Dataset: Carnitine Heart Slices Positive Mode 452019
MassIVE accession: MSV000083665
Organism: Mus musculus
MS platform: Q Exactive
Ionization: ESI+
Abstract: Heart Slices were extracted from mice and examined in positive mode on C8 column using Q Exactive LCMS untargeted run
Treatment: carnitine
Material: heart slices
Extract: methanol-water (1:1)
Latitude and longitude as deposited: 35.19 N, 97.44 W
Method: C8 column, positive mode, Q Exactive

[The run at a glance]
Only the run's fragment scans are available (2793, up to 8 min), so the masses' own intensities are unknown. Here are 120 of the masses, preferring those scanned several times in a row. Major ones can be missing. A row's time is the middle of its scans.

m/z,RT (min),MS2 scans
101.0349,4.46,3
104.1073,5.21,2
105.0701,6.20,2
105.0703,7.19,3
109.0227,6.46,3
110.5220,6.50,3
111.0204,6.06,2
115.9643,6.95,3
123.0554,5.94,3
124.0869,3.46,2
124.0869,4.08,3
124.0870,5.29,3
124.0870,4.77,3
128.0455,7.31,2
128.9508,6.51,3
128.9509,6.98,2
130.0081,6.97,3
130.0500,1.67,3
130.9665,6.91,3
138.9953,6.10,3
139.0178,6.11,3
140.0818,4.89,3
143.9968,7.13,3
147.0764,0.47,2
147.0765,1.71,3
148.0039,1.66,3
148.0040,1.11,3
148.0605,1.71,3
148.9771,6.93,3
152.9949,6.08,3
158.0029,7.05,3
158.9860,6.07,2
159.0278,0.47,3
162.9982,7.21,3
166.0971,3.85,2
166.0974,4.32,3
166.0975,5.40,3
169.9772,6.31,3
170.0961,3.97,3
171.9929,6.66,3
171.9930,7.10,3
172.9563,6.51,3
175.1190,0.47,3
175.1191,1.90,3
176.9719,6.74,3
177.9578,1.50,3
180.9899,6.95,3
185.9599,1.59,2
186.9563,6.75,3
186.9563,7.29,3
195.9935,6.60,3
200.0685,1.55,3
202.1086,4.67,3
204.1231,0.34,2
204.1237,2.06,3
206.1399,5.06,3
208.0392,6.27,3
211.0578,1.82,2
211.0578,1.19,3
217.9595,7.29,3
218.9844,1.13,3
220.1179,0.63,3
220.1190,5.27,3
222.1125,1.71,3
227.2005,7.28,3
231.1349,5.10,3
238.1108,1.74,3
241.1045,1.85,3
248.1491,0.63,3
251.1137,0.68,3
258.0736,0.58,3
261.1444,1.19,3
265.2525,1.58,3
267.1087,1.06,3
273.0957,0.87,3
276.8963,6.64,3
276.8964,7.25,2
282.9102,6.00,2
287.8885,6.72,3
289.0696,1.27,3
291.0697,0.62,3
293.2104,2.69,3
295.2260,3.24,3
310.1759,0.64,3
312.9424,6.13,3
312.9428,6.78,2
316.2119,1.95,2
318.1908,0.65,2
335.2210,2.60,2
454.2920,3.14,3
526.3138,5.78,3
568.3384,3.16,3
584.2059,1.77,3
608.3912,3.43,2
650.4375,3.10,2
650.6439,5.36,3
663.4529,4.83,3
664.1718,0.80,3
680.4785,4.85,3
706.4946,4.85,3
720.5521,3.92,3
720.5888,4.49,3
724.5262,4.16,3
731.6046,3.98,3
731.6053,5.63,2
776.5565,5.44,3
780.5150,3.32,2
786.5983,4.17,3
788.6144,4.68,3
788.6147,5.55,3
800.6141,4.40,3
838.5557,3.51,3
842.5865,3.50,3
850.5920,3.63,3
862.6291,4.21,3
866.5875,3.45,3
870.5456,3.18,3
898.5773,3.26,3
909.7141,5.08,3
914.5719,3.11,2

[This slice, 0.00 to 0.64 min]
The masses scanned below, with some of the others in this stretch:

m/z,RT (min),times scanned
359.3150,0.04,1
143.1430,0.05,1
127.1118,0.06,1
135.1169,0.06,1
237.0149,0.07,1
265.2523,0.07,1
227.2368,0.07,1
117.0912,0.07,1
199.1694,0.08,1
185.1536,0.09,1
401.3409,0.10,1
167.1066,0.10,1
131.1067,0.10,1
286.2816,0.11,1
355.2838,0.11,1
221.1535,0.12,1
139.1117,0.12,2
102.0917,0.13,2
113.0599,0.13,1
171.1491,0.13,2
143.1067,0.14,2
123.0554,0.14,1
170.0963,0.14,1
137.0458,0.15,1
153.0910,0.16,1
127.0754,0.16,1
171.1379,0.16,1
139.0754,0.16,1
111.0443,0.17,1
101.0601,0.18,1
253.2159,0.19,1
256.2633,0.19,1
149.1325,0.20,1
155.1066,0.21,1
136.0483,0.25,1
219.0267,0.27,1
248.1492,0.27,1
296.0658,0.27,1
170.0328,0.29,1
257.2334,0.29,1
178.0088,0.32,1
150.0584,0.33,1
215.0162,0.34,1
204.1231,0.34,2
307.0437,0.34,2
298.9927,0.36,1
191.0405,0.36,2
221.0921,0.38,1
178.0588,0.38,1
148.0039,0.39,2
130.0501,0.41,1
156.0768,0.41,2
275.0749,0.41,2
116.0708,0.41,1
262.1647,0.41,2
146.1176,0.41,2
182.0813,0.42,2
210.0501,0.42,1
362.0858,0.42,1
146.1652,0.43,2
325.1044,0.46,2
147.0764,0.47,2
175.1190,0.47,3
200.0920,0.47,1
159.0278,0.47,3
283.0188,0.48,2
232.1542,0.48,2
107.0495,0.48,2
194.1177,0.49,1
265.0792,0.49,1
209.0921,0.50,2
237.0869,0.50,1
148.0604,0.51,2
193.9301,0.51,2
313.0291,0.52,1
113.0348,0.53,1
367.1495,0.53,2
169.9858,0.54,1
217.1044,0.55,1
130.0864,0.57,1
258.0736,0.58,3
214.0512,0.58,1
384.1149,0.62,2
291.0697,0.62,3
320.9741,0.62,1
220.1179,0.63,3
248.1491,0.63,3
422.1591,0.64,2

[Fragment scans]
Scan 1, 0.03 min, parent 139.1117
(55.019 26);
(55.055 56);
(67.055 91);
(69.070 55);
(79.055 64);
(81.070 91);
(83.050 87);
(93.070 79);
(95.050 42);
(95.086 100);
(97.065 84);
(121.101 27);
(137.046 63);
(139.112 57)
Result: Precursor loses H2O to 121.101, C3H6 to 97.065, C2H6O to 93.070, C4H8 to 83.050. Small ions: 121.101 C9H13+, 97.065 C6H9O+, 95.086 C7H11+, 95.050 C6H7O+, 93.070 C7H9+, 83.050 C5H7O+, 81.070 C6H9+, 79.055 C6H7+, 69.070 C5H9+, 67.055 C5H7+, 55.055 C4H7+, 55.019 C3H3O+.

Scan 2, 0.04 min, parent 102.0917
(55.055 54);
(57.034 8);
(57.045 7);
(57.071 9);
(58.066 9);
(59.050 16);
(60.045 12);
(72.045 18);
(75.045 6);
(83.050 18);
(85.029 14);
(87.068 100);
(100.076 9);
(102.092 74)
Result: Best ion formula, uncertain: C5H12NO+. Estimated probability 0.80.
Fragment ions: 55.055: C4H7+ (CH5NO lost) | 57.034: C3H5O+ (C2H7N lost) | 57.071: C4H9+ (CH3NO lost) | 58.066: C3H8N+ (C2H4O lost) | 59.050: C3H7O+ (C2H5N lost) | 60.045: C2H6NO+ (C3H6 lost) | 72.045: C3H6NO+ (C2H6 lost) | 102.092: C5H12NO+ (precursor)

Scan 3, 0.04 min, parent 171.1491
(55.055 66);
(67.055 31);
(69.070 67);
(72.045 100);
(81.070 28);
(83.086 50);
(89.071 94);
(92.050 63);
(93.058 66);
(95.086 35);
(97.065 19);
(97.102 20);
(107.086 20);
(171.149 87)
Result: Ion C9H19N2O+, likely [M+H]+ of C9H18N2O; structure open. Estimated probability 0.78.
Fragment ions: 55.055: C4H7+ | 67.055: C5H7+ | 69.070: C5H9+ | 72.045: C3H6NO+ (C6H13N lost) | 81.070: C6H9+ (C3H10N2O lost) | 83.086: C6H11+ (C3H8N2O lost) | 89.071: C3H9N2O+ (C6H10 lost) | 92.050: C6H6N+ | 93.058: C6H7N+• | 95.086: C7H11+ (C2H8N2O lost) | 97.065: C6H9O+ (C3H10N2 lost) | 97.102: C7H13+ (C2H6N2O lost) | 107.086: C8H11+ | 171.149: C9H19N2O+ (precursor)

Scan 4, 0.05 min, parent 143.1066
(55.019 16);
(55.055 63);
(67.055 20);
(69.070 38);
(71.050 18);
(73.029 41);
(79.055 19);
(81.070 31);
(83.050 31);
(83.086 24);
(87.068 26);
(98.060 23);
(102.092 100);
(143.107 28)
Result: Precursor loses C2H4O2 to 83.086. Small ions: 102.092 C5H12NO+, 98.060 C5H8NO+, 83.086 C6H11+, 83.050 C5H7O+, 81.070 C6H9+, 73.029 C3H5O2+, 71.050 C4H7O+, 69.070 C5H9+, 67.055 C5H7+, 55.055 C4H7+, 55.019 C3H3O+.

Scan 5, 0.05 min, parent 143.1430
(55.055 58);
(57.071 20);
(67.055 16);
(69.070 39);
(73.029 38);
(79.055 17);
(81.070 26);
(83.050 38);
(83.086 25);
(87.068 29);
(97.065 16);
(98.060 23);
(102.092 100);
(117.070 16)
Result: Small ions: 83.086 C6H11+, 69.070 C5H9+, 57.071 C4H9+, 55.055 C4H7+.

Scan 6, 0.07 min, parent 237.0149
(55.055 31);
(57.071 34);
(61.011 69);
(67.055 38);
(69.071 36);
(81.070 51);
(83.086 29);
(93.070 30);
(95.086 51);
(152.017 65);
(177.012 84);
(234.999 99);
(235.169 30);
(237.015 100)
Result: Best ion formula, uncertain: C10H9N2OS2+.

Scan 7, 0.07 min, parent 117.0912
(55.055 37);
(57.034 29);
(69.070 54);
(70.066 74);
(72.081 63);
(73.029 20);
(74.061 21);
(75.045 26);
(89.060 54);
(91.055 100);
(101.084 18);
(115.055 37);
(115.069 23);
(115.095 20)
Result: Precursor loses C2H4 to 89.060, C3H6 to 75.045. Small ions: 89.060 C4H9O2+, 75.045 C3H7O2+, 74.061 C3H8NO+, 73.029 C3H5O2+, 72.081 C4H10N+, 70.066 C4H8N+, 69.070 C5H9+, 57.034 C3H5O+, 55.055 C4H7+.

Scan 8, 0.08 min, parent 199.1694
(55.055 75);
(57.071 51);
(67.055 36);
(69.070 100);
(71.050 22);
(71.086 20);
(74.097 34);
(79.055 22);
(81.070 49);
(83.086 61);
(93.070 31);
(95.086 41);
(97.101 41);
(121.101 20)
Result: Ion C12H23O2+, likely [M+H]+ of C12H22O2; structure open. Estimated probability 0.75.
Fragment ions: 55.055: C4H7+ | 57.071: C4H9+ | 67.055: C5H7+ | 69.070: C5H9+ | 71.050: C4H7O+ | 71.086: C5H11+ | 79.055: C6H7+ | 81.070: C6H9+ | 83.086: C6H11+ | 93.070: C7H9+ | 95.086: C7H11+ | 97.101: C7H13+ | 121.101: C9H13+

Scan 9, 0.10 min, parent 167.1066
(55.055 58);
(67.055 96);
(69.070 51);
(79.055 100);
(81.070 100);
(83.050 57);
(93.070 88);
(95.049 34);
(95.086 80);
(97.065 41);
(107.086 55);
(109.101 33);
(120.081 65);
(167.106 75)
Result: Precursor loses C2H4O2 to 107.086. Small ions: 120.081 C8H10N+, 109.101 C8H13+, 107.086 C8H11+, 97.065 C6H9O+, 95.086 C7H11+, 95.049 C6H7O+, 93.070 C7H9+, 83.050 C5H7O+, 81.070 C6H9+, 79.055 C6H7+, 69.070 C5H9+, 67.055 C5H7+, 55.055 C4H7+.

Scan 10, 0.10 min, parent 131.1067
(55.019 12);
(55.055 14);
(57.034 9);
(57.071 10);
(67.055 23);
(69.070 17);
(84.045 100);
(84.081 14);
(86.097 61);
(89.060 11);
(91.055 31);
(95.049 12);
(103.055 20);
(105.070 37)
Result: Precursor loses C3H6 to 89.060. Small ions: 89.060 C4H9O2+, 86.097 C5H12N+, 84.081 C5H10N+, 69.070 C5H9+, 57.071 C4H9+, 57.034 C3H5O+, 55.055 C4H7+.

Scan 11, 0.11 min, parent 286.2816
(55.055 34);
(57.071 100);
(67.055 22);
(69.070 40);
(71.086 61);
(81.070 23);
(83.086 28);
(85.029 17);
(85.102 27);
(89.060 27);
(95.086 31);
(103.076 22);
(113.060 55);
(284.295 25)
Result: Small ions: 85.102 C6H13+, 85.029 C4H5O2+, 83.086 C6H11+, 81.070 C6H9+, 71.086 C5H11+, 69.070 C5H9+, 67.055 C5H7+, 57.071 C4H9+, 55.055 C4H7+.

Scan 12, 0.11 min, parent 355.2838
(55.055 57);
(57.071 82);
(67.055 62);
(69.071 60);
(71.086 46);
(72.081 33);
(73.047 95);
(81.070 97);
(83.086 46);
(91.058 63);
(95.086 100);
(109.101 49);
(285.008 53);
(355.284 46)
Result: Ion C21H39O4+, likely [M+H]+ of C21H38O4; structure open. This scan alone may not settle the call. Estimated probability 0.87.
Fragment ions: 55.055: C4H7+ | 57.071: C4H9+ | 67.055: C5H7+ | 69.071: C5H9+ | 71.086: C5H11+ | 81.070: C6H9+ | 83.086: C6H11+ | 95.086: C7H11+ | 109.101: C8H13+ | 355.284: C21H39O4+ (precursor)

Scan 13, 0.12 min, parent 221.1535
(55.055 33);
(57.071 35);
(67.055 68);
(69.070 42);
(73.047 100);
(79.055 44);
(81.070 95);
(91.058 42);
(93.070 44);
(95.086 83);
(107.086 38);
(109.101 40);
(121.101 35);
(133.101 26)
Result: Composition C14H21O2+; not identified further. Estimated probability 0.98.
Fragment ions: 55.055: C4H7+ | 57.071: C4H9+ | 67.055: C5H7+ | 69.070: C5H9+ | 79.055: C6H7+ | 81.070: C6H9+ | 93.070: C7H9+ | 95.086: C7H11+ | 107.086: C8H11+ | 109.101: C8H13+ | 121.101: C9H13+ | 133.101: C10H13+ (C4H8O2 lost)

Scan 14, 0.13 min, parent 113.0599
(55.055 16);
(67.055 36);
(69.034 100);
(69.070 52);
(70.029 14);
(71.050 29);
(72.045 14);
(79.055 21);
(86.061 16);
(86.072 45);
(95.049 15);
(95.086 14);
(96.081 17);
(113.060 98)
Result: Best ion formula, uncertain: C6H9O2+. Estimated probability 0.89.
Fragment ions: 55.055: C4H7+ (C2H2O2 lost) | 67.055: C5H7+ (CH2O2 lost) | 69.034: C4H5O+ (C2H4O lost) | 69.070: C5H9+ (CO2 lost) | 71.050: C4H7O+ (C2H2O lost) | 95.049: C6H7O+ (H2O lost) | 113.060: C6H9O2+ (precursor)

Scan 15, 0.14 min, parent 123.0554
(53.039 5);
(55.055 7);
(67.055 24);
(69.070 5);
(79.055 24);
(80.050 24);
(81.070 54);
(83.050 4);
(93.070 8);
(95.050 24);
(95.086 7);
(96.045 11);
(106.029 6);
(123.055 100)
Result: Composition C6H7N2O+; not identified further.

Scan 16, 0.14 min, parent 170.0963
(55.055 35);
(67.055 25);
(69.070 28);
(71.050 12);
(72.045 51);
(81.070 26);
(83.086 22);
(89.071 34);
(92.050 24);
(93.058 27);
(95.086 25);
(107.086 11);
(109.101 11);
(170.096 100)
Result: Composition C12H12N+; not identified further.

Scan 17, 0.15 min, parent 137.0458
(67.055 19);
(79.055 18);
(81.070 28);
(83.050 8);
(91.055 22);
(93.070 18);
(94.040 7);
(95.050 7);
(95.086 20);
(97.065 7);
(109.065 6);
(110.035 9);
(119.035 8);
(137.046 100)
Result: Composition C5H5N4O+; not identified further.

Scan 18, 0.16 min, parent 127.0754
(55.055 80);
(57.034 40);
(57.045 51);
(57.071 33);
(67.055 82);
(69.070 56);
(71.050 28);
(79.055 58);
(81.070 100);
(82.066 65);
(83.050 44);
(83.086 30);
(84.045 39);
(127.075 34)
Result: Precursor loses CO2 to 83.086, CH2O2 to 81.070, C2H4O2 to 67.055. Small ions: 84.045 C4H6NO+, 83.086 C6H11+, 83.050 C5H7O+, 82.066 C5H8N+, 81.070 C6H9+, 79.055 C6H7+, 71.050 C4H7O+, 69.070 C5H9+, 67.055 C5H7+, 57.071 C4H9+, 57.045 C2H5N2+, 57.034 C3H5O+, 55.055 C4H7+.

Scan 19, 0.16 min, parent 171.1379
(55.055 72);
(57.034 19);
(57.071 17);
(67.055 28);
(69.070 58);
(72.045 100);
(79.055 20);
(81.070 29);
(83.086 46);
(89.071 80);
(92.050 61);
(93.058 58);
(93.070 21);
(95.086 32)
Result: Ion C10H19O2+, likely [M+H]+ of C10H18O2; structure open. Estimated probability 0.90.
Fragment ions: 55.055: C4H7+ | 57.034: C3H5O+ | 57.071: C4H9+ | 67.055: C5H7+ | 69.070: C5H9+ | 79.055: C6H7+ | 81.070: C6H9+ (C4H10O2 lost) | 83.086: C6H11+ (C4H8O2 lost) | 93.070: C7H9+ | 95.086: C7H11+ (C3H8O2 lost)

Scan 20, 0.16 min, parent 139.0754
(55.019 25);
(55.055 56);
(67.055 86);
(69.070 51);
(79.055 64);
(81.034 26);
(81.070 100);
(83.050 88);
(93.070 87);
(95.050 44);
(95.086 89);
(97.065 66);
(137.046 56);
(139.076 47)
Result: Precursor loses C2H2O to 97.065, CO2 to 95.086, CH2O2 to 93.070, C2H4O2 to 79.055. Small ions: 97.065 C6H9O+, 95.086 C7H11+, 95.050 C6H7O+, 93.070 C7H9+, 83.050 C5H7O+, 81.070 C6H9+, 81.034 C5H5O+, 79.055 C6H7+, 69.070 C5H9+, 67.055 C5H7+, 55.055 C4H7+, 55.019 C3H3O+.

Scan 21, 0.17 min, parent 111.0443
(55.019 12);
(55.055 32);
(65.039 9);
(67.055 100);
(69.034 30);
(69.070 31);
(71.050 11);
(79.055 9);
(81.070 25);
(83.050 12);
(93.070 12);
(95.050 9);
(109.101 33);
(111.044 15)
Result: Ion C6H7O2+, likely [M+H]+ of C6H6O2; structure open. Estimated probability 0.85.
Fragment ions: 55.019: C3H3O+ (C3H4O lost) | 55.055: C4H7+ (C2O2 lost) | 65.039: C5H5+ (CH2O2 lost) | 67.055: C5H7+ (CO2 lost) | 69.034: C4H5O+ (C2H2O lost) | 83.050: C5H7O+ (CO lost) | 111.044: C6H7O2+ (precursor)
Structure candidates for C6H6O2 [M+H]+, most likely first: Hydroquinone, Oc1ccc(O)cc1: 0.16 | Catechol, Oc1ccccc1O: 0.05 | Resorcinol, Oc1cccc(O)c1: 0.04 | something else: 0.75

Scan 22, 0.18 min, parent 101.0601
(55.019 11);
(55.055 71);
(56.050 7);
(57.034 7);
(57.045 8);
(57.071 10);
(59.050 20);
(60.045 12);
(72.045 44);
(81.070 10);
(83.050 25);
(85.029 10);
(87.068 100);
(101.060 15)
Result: Composition C5H9O2+; not identified further. This scan alone may not settle the call.

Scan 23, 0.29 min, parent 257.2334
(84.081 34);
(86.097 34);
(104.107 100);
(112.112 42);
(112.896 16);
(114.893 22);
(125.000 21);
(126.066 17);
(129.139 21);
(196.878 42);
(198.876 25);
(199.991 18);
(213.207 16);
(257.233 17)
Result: Small ions: 129.139 C7H17N2+, 112.112 C7H14N+, 104.107 C5H14NO+, 86.097 C5H12N+, 84.081 C5H10N+.

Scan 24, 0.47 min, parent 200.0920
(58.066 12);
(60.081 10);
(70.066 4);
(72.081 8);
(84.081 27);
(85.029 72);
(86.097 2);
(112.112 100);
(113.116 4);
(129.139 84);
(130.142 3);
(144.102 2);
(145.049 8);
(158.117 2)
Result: Best ion formula, uncertain: C9H14NO4+. Estimated probability 0.89.
Fragment ions: 58.066: C3H8N+ | 60.081: C3H10N+ | 70.066: C4H8N+ | 72.081: C4H10N+ | 84.081: C5H10N+ | 85.029: C4H5O2+ | 112.112: C7H14N+ (C2O4 lost) | 145.049: C6H9O4+ (C3H5N lost)

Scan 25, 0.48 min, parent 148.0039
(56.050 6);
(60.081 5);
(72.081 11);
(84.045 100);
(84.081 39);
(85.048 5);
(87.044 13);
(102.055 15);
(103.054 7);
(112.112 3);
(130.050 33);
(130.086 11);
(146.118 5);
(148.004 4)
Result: Best ion formula, uncertain: C2H7NNaO3S+. The call may need more than this one scan. Some main peaks are unassigned, so the spectrum may be mixed.

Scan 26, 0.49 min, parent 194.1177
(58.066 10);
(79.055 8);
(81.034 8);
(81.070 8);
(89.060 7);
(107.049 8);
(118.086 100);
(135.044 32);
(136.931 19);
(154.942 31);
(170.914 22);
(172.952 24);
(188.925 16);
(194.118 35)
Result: Ion C11H16NO2+, likely [M+H]+ of C11H15NO2; structure open. This scan alone may not settle the call. Estimated probability 0.80.
Fragment ions: 58.066: C3H8N+ | 79.055: C6H7+ | 81.034: C5H5O+ | 81.070: C6H9+ | 107.049: C7H7O+ (C4H9NO lost) | 118.086: C5H12NO2+ (C6H4 lost) | 135.044: C8H7O2+ (C3H9N lost) | 194.118: C11H16NO2+ (precursor)

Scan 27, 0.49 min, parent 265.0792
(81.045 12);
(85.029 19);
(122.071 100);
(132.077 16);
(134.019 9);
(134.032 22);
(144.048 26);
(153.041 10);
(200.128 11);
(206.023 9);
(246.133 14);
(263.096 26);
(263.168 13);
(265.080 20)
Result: Best ion formula, uncertain: C10H14N2NaO5+. Estimated probability 0.71.
Fragment ions: 81.045: C4H5N2+ | 85.029: C4H5O2+ | 265.080: C10H14N2NaO5+ (precursor)
Structure candidates for C10H14N2O5 [M+Na]+, most likely first: Thymidine, Cc1cn(C2CC(O)C(CO)O2)c(=O)[nH]c1=O: 0.43 | something else: 0.57

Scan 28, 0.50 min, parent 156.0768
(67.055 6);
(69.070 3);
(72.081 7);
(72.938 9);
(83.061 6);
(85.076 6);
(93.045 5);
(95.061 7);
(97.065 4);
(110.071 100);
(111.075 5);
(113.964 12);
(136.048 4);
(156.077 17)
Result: [M+H]+ of C6H9N3O2, probably histidine, NC(Cc1c[nH]cn1)C(=O)O. Estimated probability 0.86. Likely class: Carboxylic acids and derivatives.
Fragment ions: 67.055: C5H7+ (CH3N3O2 lost) | 72.081: C4H10N+ (C2N2O2 lost) | 83.061: C4H7N2+ (*Cc1c[nH]cn1) | 85.076: C4H9N2+ (C2HNO2 lost) | 93.045: C5H5N2+ (CH5NO2 lost) | 95.061: C5H7N2+ (CH3NO2 lost) | 110.071: C5H8N3+ histidine immonium | 156.077: C6H10N3O2+ (precursor)
Structure candidates for C6H9N3O2 [M+H]+, most likely first: histidine, NC(Cc1c[nH]cn1)C(=O)O: 0.86 | something else: 0.14

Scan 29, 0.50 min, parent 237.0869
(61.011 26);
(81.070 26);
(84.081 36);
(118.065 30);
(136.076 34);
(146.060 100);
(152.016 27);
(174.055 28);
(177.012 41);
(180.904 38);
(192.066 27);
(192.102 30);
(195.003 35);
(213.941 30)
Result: [M+H]+ of C11H12N2O4; best candidate, uncertain: Formylkynurenine, NC(CC(=O)c1ccccc1NC=O)C(=O)O. Estimated probability 0.58.
Fragment ions: 81.070: C6H9+ | 84.081: C5H10N+ | 118.065: C8H8N+ | 136.076: C8H10NO+ | 146.060: C9H8NO+ (C2H5NO3 lost) | 174.055: C10H8NO2+ (CH5NO2 lost) | 192.066: C10H10NO3+ (CH3NO lost)
Structure candidates for C11H12N2O4 [M+H]+, most likely first: Formylkynurenine, NC(CC(=O)c1ccccc1NC=O)C(=O)O: 0.58 | 4-(2-aminophenyl)-2-formamido-4-oxobutanoic acid, Nc1ccccc1C(=O)CC(NC=O)C(=O)O: 0.06 | something else: 0.36

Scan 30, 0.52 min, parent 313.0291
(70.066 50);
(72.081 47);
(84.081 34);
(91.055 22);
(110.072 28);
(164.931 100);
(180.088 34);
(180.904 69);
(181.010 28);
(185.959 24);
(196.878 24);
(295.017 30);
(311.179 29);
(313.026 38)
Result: Small ions: 110.072 C5H8N3+, 91.055 C7H7+, 84.081 C5H10N+, 72.081 C4H10N+, 70.066 C4H8N+.

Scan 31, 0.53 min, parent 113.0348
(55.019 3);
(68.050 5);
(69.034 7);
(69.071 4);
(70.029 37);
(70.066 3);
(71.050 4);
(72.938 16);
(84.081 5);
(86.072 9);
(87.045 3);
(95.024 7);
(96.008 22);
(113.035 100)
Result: [M+H]+ of C4H4N2O2, probably Uracil, O=c1cc[nH]c(=O)[nH]1. Estimated probability 0.77. Likely class: Diazines.
Fragment ions: 55.019: C3H3O+ (CH2N2O lost) | 70.029: C3H4NO+ (HNCO lost) | 95.024: C4H3N2O+ (H2O lost) | 96.008: C4H2NO2+ (NH3 lost) | 113.035: C4H5N2O2+ (precursor)
Structure candidates for C4H4N2O2 [M+H]+, most likely first: Uracil, O=c1cc[nH]c(=O)[nH]1: 0.77 | something else: 0.23

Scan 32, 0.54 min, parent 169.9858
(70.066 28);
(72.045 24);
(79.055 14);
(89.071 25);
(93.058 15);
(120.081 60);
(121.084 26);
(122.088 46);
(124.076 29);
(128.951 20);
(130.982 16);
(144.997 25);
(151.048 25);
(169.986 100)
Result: No confident match or formula.

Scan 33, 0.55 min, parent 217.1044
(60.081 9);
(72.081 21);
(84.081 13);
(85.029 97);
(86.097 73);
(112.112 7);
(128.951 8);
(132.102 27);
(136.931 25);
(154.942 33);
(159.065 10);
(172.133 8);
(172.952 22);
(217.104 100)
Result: Small ions: 112.112 C7H14N+, 86.097 C5H12N+.

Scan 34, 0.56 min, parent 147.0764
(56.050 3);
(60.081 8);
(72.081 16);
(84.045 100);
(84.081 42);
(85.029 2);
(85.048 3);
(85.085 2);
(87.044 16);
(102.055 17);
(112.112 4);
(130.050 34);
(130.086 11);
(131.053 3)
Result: [M+H]+ of C5H10N2O3, probably Glutamine, NC(=O)CCC(N)C(=O)O. Estimated probability 0.88.
Fragment ions: 60.081: C3H10N+ (C2HNO3 lost) | 72.081: C4H10N+ (CHNO3 lost) | 84.045: C4H6NO+ (CH5NO2 lost) | 87.044: C4H7O2+ (CH4N2O lost) | 102.055: C4H8NO2+ (CH3NO lost) | 130.050: C5H8NO3+ (NH3 lost)
Structure candidates for C5H10N2O3 [M+H]+, most likely first: Glutamine, NC(=O)CCC(N)C(=O)O: 0.88 | something else: 0.12

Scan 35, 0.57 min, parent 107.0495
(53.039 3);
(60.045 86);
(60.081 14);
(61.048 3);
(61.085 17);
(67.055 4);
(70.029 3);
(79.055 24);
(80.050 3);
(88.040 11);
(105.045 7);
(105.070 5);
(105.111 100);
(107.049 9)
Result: Best ion formula, uncertain: C7H7O+. May be an in-source fragment. Some main peaks are unassigned, so the spectrum may be mixed.

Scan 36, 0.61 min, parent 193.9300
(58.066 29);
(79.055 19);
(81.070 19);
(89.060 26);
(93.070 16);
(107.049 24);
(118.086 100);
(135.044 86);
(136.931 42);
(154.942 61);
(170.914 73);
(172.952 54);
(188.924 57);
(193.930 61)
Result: Probably not a sample metabolite as such: iron adduct ion, FeC3H5NO3Cl+. This scan alone may not settle the call. Estimated probability 0.80.

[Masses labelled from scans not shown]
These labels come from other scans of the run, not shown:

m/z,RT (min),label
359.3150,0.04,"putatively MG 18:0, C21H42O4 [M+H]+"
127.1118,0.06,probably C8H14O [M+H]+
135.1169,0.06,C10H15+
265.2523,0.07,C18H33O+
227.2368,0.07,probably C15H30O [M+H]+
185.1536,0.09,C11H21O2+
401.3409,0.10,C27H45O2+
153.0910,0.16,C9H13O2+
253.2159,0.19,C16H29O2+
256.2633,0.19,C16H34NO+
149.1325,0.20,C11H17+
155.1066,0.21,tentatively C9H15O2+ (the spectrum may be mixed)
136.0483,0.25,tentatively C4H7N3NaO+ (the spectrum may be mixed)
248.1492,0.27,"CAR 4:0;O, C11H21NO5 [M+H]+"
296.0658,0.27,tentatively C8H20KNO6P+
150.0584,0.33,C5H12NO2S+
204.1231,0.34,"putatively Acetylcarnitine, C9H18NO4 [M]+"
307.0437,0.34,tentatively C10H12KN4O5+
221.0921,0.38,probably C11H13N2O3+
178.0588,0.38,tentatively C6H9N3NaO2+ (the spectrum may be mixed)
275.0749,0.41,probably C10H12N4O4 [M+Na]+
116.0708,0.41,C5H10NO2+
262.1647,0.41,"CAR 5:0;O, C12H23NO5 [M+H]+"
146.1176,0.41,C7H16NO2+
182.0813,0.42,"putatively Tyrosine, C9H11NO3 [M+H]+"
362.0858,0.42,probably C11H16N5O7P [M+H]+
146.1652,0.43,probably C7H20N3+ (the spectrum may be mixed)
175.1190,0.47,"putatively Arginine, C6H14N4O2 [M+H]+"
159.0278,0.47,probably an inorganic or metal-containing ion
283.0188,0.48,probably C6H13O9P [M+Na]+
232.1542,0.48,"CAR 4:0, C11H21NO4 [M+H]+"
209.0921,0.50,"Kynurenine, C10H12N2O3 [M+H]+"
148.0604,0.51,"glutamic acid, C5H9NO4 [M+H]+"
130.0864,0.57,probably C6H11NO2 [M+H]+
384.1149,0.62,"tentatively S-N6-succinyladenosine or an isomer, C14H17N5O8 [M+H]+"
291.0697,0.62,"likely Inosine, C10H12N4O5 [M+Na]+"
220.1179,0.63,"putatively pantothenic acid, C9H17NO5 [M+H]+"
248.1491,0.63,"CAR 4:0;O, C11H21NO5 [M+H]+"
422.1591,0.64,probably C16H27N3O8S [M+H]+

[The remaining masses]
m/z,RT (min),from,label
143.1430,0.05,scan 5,unknown
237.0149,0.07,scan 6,tentatively C10H9N2OS2+
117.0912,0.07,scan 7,unknown
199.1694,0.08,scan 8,probably C12H22O2 [M+H]+
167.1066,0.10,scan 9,unknown
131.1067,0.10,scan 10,unknown
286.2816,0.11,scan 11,unknown
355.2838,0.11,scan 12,probably C21H38O4 [M+H]+
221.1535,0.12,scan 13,C14H21O2+
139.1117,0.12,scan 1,unknown
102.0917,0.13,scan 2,tentatively C5H12NO+
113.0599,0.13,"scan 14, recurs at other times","tentatively C6H9O2+ (perhaps background, or a peak's tail)"
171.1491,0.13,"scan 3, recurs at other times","probably C9H18N2O [M+H]+ (perhaps background, or a peak's tail)"
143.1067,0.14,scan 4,unknown
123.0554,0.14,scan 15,probably C6H7N2O+
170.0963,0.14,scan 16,probably C12H12N+
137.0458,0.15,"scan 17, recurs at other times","probably C5H5N4O+ (perhaps background, or a peak's tail)"
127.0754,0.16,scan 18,unknown
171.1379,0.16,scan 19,probably C10H18O2 [M+H]+
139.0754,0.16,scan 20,unknown
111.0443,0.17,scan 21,probably C6H6O2 [M+H]+
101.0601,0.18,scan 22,probably C5H9O2+
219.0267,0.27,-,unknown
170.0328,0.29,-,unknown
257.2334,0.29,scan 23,unknown
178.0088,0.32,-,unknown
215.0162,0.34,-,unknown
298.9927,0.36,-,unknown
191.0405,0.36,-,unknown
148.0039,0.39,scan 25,tentatively C2H7NNaO3S+ (the spectrum may be mixed)
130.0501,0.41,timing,probably [M+H-NH3]+ of the molecule that gives 147.0764 (likely Glutamine)
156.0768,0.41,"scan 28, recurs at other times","likely histidine, C6H9N3O2 [M+H]+ (perhaps background, or a peak's tail)"
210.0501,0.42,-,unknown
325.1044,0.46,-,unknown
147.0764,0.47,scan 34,"likely Glutamine, C5H10N2O3 [M+H]+"
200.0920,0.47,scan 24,tentatively C9H14NO4+
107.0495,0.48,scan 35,tentatively C7H7O+ (the spectrum may be mixed)
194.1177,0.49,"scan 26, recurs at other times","probably C11H15NO2 [M+H]+ (perhaps background, or a peak's tail)"
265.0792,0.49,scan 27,tentatively C10H14N2NaO5+
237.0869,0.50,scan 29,"tentatively Formylkynurenine, C11H12N2O4 [M+H]+"
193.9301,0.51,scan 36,probably an iron adduct ion
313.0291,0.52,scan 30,unknown
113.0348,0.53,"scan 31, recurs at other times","likely Uracil, C4H4N2O2 [M+H]+ (perhaps background, or a peak's tail)"
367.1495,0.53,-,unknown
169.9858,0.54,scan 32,unknown
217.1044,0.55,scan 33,unknown
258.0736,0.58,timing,probably [M+K]+ of the molecule that gives 220.1179 (putatively pantothenic acid)
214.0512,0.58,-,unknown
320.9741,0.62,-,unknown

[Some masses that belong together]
- At 0.47 min, 2 masses probably come from one molecule, likely Glutamine (C5H10N2O3): 147.0764 [M+H]+ and 130.0501 [M+H-NH3]+.
- At 0.63 min, 2 masses probably come from one molecule, putatively pantothenic acid (C9H17NO5): 220.1179 [M+H]+ and 258.0736 [M+K]+.